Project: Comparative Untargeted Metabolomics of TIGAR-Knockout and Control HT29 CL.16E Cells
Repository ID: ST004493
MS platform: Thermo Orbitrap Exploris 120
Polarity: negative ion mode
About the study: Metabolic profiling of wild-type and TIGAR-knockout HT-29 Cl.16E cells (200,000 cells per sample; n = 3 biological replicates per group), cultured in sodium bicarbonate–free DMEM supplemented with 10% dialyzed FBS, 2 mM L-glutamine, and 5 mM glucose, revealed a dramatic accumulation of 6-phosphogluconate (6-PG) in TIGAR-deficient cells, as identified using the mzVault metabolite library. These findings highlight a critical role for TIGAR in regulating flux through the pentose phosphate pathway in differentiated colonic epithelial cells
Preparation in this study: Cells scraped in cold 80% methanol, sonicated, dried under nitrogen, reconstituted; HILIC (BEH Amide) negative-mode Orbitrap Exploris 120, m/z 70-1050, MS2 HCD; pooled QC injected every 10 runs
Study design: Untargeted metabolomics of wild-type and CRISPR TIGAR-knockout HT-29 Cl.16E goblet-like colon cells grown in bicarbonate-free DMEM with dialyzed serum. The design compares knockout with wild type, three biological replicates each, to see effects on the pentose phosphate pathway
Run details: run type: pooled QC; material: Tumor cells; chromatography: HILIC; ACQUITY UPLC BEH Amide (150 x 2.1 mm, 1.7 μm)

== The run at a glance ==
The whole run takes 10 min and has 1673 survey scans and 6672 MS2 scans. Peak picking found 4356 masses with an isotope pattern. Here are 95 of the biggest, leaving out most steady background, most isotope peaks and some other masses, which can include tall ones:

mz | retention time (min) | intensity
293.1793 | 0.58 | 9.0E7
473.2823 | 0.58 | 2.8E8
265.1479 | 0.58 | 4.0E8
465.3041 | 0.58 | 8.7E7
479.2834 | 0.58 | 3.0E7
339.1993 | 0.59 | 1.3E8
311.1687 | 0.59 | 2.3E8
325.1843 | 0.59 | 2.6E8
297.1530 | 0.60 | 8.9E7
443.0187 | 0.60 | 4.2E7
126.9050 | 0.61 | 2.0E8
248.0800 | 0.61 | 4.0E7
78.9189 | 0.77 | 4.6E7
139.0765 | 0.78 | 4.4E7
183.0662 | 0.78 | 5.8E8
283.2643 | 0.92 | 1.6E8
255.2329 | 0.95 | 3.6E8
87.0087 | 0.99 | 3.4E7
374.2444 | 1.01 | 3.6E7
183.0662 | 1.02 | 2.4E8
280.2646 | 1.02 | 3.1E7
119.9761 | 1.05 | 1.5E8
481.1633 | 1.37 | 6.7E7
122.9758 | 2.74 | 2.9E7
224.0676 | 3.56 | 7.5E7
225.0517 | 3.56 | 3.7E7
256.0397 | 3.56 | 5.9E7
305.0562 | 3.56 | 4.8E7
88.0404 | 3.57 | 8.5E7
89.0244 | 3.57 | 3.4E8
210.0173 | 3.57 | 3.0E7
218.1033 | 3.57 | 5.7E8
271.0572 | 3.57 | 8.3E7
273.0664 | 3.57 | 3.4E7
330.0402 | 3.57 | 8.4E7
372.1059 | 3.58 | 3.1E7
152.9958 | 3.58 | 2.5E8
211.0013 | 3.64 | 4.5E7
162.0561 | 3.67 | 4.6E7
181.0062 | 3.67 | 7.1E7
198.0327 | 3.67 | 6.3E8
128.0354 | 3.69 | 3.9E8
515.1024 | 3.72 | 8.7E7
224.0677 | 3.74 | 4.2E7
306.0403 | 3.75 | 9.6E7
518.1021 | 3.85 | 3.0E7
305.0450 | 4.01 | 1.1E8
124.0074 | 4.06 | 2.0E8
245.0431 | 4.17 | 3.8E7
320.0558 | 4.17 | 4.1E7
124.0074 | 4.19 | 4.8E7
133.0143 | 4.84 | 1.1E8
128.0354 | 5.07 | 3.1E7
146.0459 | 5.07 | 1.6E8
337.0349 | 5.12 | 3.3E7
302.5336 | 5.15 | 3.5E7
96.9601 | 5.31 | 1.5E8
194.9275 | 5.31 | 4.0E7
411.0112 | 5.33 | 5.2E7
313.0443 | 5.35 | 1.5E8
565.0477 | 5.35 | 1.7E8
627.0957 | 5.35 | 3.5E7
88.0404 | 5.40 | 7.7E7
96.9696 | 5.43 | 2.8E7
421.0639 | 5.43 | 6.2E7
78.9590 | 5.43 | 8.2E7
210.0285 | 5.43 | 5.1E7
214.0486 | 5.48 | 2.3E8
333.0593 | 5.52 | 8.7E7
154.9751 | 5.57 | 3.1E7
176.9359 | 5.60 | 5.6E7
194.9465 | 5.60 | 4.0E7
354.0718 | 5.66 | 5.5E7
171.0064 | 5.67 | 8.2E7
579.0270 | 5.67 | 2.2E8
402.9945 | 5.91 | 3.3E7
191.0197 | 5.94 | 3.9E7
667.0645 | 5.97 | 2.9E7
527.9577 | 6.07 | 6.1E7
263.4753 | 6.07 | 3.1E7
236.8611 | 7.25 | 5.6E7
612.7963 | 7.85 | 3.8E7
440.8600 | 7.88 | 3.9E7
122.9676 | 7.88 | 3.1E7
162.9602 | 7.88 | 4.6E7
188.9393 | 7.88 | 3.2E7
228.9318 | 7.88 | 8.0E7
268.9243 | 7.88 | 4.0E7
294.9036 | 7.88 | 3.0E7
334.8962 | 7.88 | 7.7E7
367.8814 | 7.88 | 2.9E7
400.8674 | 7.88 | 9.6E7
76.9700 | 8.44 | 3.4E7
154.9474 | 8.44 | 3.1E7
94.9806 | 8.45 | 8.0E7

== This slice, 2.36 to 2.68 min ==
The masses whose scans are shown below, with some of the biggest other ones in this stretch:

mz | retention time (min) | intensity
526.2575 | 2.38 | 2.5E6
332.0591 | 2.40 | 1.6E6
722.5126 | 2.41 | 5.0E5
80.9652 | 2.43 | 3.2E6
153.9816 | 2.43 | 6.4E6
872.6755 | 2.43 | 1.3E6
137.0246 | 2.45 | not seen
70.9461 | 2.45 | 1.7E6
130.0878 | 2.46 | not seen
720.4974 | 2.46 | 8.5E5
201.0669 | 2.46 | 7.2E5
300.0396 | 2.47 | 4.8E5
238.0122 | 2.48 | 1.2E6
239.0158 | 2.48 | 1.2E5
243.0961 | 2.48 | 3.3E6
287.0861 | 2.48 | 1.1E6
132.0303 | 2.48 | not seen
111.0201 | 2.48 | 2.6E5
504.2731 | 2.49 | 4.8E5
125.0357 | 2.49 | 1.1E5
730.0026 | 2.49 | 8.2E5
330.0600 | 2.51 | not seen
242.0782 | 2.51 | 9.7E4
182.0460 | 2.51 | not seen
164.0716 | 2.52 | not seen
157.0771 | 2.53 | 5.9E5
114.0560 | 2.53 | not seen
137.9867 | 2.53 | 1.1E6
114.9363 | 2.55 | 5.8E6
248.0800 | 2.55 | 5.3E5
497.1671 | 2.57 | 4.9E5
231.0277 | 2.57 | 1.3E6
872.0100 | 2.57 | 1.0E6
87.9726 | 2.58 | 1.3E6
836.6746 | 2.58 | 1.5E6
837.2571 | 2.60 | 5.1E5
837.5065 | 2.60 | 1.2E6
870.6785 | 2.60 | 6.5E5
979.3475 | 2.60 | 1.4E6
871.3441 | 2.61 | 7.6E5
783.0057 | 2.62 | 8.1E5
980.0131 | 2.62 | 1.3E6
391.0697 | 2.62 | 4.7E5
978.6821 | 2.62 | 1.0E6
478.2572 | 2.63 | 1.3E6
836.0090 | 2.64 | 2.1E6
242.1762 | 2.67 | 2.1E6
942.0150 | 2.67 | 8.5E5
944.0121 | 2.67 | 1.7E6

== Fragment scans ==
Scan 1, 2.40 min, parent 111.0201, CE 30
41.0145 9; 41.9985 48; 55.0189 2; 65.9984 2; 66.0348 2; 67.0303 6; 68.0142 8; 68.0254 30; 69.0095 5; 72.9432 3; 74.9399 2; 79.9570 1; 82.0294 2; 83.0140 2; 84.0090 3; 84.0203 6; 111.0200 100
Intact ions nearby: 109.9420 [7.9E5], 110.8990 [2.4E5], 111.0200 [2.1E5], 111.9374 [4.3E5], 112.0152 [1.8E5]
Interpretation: Likely formula C4H4N2O2 ([M-H]-, ion C4H3N2O2-). Estimated probability 1.00.
Structure candidates for C4H4N2O2 [M-H]-, most likely first:
  Uracil, O=c1cc[nH]c(=O)[nH]1 19%
  4-hydroxy-1H-pyrimidin-6-one, O=c1cc(O)nc[nH]1 11%
  something else 70%
Annotated peaks:
  m/z 41.9985 CNO- (loss of C3H3NO)
  m/z 65.9984 C3NO- (loss of CH3NO)
  m/z 67.0303 C3H3N2- (loss of CO2)
  m/z 68.0142 C3H2NO- (loss of HNCO)
  m/z 69.0095 C2HN2O- (loss of C2H2O)
  m/z 84.0090 C3H2NO2- (loss of HCN)
  m/z 111.0200 C4H3N2O2- (precursor)

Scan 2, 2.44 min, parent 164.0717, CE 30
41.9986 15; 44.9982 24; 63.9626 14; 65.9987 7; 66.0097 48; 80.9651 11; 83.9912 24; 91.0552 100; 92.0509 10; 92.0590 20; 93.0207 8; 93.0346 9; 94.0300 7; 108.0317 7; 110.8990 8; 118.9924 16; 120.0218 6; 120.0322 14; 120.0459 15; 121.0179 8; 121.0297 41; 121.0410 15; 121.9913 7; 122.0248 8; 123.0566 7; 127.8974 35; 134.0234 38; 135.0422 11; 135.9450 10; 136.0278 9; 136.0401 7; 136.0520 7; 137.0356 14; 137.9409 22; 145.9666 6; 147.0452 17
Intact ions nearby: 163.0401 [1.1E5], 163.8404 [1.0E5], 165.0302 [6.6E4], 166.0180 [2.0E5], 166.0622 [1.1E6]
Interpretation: Likely formula C9H11NO2 ([M-H]-, ion C9H10NO2-).

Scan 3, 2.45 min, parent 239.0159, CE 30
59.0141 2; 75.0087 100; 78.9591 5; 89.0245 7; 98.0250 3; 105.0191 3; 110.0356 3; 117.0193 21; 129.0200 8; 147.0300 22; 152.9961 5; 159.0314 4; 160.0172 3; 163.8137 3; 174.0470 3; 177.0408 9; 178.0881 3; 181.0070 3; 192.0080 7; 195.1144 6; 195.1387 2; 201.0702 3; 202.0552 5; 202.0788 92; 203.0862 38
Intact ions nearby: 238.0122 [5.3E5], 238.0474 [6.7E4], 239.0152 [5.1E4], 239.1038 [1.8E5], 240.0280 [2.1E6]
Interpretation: Low-mass fragments fit 147.0300 C5H7O5-, 117.0193 C4H5O4-, 89.0245 C3H5O3-, 75.0087 C2H3O3-. The spectrum may be mixed.

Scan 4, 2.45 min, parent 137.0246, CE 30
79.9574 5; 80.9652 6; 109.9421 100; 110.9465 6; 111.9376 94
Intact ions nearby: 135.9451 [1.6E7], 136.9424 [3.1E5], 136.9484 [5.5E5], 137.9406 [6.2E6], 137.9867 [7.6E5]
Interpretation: Likely formula C7H6O3 ([M-H]-, ion C7H5O3-). Much of the strong signal is not assigned to this ion.

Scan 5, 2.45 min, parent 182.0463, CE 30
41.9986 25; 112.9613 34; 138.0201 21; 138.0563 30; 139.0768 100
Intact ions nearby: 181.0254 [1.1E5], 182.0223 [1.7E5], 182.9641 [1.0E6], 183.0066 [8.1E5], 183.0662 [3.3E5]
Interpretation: Best ion formula, uncertain: C8H8NO4-. Much of the strong signal is not assigned to this ion.

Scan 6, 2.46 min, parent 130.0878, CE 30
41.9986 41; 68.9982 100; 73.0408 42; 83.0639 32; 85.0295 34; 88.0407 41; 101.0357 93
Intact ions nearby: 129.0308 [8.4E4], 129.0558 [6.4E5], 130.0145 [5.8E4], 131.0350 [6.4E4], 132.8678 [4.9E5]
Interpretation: Best ion formula, uncertain: C6H12NO2-. Estimated probability 0.51.
Annotated peaks:
  m/z 41.9986 CNO- (loss of C5H12O)
  m/z 68.9982 C3HO2-
  m/z 85.0295 C4H5O2- (loss of C2H7N)
  m/z 88.0407 C3H6NO2- (loss of C3H6)

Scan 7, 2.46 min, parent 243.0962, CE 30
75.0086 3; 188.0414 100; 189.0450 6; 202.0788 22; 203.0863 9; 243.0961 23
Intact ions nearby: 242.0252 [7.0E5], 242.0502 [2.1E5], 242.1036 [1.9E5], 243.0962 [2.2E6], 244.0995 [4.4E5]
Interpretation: Tentative formulas, best first: C14H15N2S-, score 0.31.

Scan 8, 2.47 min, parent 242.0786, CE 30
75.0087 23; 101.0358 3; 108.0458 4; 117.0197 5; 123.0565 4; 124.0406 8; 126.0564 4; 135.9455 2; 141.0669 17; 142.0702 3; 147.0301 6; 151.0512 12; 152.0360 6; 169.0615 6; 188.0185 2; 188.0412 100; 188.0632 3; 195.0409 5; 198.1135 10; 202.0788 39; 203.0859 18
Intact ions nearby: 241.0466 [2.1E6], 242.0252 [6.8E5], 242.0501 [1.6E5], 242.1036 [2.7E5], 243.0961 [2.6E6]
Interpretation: Best ion formula, uncertain: C9H12N3O5-. A better scan would help confirm this. Much of the strong signal is not assigned to this ion.

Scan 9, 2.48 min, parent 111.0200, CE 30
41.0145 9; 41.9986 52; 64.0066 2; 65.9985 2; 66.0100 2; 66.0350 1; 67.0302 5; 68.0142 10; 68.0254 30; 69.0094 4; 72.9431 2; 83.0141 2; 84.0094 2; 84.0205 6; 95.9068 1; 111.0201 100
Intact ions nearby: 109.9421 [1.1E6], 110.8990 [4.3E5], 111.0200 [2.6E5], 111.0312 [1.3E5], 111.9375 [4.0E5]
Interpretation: Likely formula C4H4N2O2 ([M-H]-, ion C4H3N2O2-). Estimated probability 1.00.
Structure candidates for C4H4N2O2 [M-H]-, most likely first:
  Uracil, O=c1cc[nH]c(=O)[nH]1 10%
  4-hydroxy-1H-pyrimidin-6-one, O=c1cc(O)nc[nH]1 10%
  something else 80%
Annotated peaks:
  m/z 41.9986 CNO- (loss of C3H3NO)
  m/z 65.9985 C3NO- (loss of CH3NO)
  m/z 67.0302 C3H3N2- (loss of CO2)
  m/z 68.0142 C3H2NO- (loss of HNCO)
  m/z 69.0094 C2HN2O- (loss of C2H2O)
  m/z 111.0201 C4H3N2O2- (precursor)

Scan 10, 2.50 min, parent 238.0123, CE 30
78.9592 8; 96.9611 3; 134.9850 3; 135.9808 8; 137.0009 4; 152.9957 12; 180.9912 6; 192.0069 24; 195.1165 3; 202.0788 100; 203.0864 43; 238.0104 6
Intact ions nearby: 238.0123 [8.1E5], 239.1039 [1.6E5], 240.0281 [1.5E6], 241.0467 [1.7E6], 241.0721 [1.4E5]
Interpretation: Best ion formula, uncertain: C6H9NO7P-. Much of the strong signal is not assigned to this ion.

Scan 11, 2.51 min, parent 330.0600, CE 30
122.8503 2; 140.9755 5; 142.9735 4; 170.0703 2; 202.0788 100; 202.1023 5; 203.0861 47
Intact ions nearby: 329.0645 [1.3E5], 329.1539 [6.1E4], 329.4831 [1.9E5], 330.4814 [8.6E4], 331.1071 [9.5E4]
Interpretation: Tentative formulas, best first: C17H13FNO3S-, score 0.27.

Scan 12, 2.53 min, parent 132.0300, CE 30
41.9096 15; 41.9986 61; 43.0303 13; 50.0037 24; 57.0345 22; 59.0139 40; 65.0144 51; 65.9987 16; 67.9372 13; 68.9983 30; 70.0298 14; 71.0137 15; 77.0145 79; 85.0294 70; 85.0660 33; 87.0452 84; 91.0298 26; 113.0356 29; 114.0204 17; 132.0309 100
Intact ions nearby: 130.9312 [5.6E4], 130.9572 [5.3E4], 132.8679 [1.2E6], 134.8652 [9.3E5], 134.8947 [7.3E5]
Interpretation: Composition C4H6NO4-; not identified further.

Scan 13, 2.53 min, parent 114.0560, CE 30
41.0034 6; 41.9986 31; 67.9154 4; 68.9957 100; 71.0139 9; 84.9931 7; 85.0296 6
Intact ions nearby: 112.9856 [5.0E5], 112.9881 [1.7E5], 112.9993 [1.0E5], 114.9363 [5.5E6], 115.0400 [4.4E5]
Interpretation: Composition C5H8NO2-; not identified further. Much of the strong signal is not assigned to this ion.

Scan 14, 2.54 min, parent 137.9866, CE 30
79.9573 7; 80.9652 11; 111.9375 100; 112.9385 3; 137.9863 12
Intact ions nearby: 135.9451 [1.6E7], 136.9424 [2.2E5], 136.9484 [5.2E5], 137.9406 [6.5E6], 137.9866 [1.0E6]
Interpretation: Likely inorganic or metal-containing ion. Estimated probability 0.80. The spectrum may be mixed.

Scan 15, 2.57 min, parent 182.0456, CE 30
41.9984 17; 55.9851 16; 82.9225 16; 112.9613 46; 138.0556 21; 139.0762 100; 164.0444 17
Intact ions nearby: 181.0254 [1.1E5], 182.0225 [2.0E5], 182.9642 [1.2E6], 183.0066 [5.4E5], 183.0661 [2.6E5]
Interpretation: Best ion formula, uncertain: C8H8NO4-. Much of the strong signal is not assigned to this ion.

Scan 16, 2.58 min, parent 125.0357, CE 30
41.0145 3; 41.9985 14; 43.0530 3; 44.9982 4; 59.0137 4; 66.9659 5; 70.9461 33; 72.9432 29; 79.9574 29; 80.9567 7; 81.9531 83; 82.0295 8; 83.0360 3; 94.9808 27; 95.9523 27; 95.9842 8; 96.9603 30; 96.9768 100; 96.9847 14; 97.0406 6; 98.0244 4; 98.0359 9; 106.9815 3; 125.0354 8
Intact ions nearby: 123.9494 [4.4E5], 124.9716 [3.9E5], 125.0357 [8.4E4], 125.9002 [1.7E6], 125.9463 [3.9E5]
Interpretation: Best ion formula, uncertain: C5H5N2O2-. The spectrum may be mixed.

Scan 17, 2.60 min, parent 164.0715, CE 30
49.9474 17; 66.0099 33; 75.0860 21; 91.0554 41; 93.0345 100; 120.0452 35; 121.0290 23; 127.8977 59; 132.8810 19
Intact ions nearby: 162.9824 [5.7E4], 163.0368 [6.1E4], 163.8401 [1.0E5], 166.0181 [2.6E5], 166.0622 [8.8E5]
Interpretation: Likely formula C9H11NO2 ([M-H]-, ion C9H10NO2-). Estimated probability 0.88.
Structure candidates for C9H11NO2 [M-H]-, most likely first:
  2-ethoxybenzamide, CCOc1ccccc1C(N)=O 18%
  something else 82%
Annotated peaks:
  m/z 91.0554 C7H7- (loss of C2H3NO2)
  m/z 93.0345 C6H5O- (loss of C3H5NO)
  m/z 120.0452 C7H6NO- (loss of C2H4O)
  m/z 121.0290 C7H5O2- (loss of C2H5N)

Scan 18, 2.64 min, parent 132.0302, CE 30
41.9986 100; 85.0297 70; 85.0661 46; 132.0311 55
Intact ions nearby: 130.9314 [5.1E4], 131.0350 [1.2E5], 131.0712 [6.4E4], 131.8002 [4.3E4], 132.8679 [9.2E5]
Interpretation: Composition C4H6NO4-; not identified further.

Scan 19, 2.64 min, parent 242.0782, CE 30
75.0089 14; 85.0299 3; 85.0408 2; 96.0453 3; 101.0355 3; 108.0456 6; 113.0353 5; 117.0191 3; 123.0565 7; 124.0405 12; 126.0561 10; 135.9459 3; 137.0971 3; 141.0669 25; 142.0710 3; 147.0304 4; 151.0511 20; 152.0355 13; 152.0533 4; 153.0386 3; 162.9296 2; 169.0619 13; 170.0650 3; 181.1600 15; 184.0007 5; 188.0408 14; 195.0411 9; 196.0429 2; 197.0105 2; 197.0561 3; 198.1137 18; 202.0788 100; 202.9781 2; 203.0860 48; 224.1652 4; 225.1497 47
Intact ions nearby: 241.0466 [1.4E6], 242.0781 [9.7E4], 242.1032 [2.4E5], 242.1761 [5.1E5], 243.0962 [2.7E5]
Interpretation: Best ion formula, uncertain: C9H12N3O5-. Much of the strong signal is not assigned to this ion. The spectrum may be mixed.

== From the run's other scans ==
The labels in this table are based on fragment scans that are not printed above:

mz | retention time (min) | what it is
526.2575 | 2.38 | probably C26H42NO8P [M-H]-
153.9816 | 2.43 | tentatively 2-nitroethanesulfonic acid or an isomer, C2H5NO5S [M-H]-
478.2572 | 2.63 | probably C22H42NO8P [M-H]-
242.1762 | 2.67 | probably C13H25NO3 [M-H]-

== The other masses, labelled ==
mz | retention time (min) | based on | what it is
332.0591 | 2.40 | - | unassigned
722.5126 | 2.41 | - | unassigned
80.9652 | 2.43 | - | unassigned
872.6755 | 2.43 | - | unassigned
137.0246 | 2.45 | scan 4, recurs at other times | probably C7H6O3 [M-H]- (the spectrum may be mixed) (not in the survey scan, so doubtful) (perhaps background, or a peak's tail)
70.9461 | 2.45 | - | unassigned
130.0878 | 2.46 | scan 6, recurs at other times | tentatively C6H12NO2- (not in the survey scan, so doubtful) (perhaps background, or a peak's tail)
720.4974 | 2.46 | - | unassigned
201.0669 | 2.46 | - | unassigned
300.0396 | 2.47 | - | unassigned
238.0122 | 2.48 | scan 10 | tentatively C6H9NO7P- (the spectrum may be mixed)
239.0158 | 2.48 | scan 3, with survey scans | probably an isotope peak of 238.0122
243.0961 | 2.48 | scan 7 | unassigned
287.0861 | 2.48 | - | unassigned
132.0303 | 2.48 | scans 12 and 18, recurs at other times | probably C4H6NO4- (not in the survey scan, so doubtful) (perhaps background, or a peak's tail)
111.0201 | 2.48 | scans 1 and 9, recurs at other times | probably C4H4N2O2 [M-H]- (perhaps background, or a peak's tail)
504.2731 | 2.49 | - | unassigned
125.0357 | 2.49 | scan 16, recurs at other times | tentatively C5H5N2O2- (the spectrum may be mixed) (perhaps background, or a peak's tail)
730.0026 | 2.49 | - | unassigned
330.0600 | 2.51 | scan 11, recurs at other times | unassigned (perhaps background, or a peak's tail)
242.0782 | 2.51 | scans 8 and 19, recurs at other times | tentatively C9H12N3O5- (the spectrum may be mixed) (perhaps background, or a peak's tail)
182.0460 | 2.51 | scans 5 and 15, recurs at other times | tentatively C8H8NO4- (the spectrum may be mixed) (not in the survey scan, so doubtful) (perhaps background, or a peak's tail)
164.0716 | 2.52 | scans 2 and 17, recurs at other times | probably C9H11NO2 [M-H]- (not in the survey scan, so doubtful) (perhaps background, or a peak's tail)
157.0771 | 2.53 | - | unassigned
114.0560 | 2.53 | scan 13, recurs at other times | probably C5H8NO2- (the spectrum may be mixed) (not in the survey scan, so doubtful) (perhaps background, or a peak's tail)
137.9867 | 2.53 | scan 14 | probably an inorganic or metal-containing ion
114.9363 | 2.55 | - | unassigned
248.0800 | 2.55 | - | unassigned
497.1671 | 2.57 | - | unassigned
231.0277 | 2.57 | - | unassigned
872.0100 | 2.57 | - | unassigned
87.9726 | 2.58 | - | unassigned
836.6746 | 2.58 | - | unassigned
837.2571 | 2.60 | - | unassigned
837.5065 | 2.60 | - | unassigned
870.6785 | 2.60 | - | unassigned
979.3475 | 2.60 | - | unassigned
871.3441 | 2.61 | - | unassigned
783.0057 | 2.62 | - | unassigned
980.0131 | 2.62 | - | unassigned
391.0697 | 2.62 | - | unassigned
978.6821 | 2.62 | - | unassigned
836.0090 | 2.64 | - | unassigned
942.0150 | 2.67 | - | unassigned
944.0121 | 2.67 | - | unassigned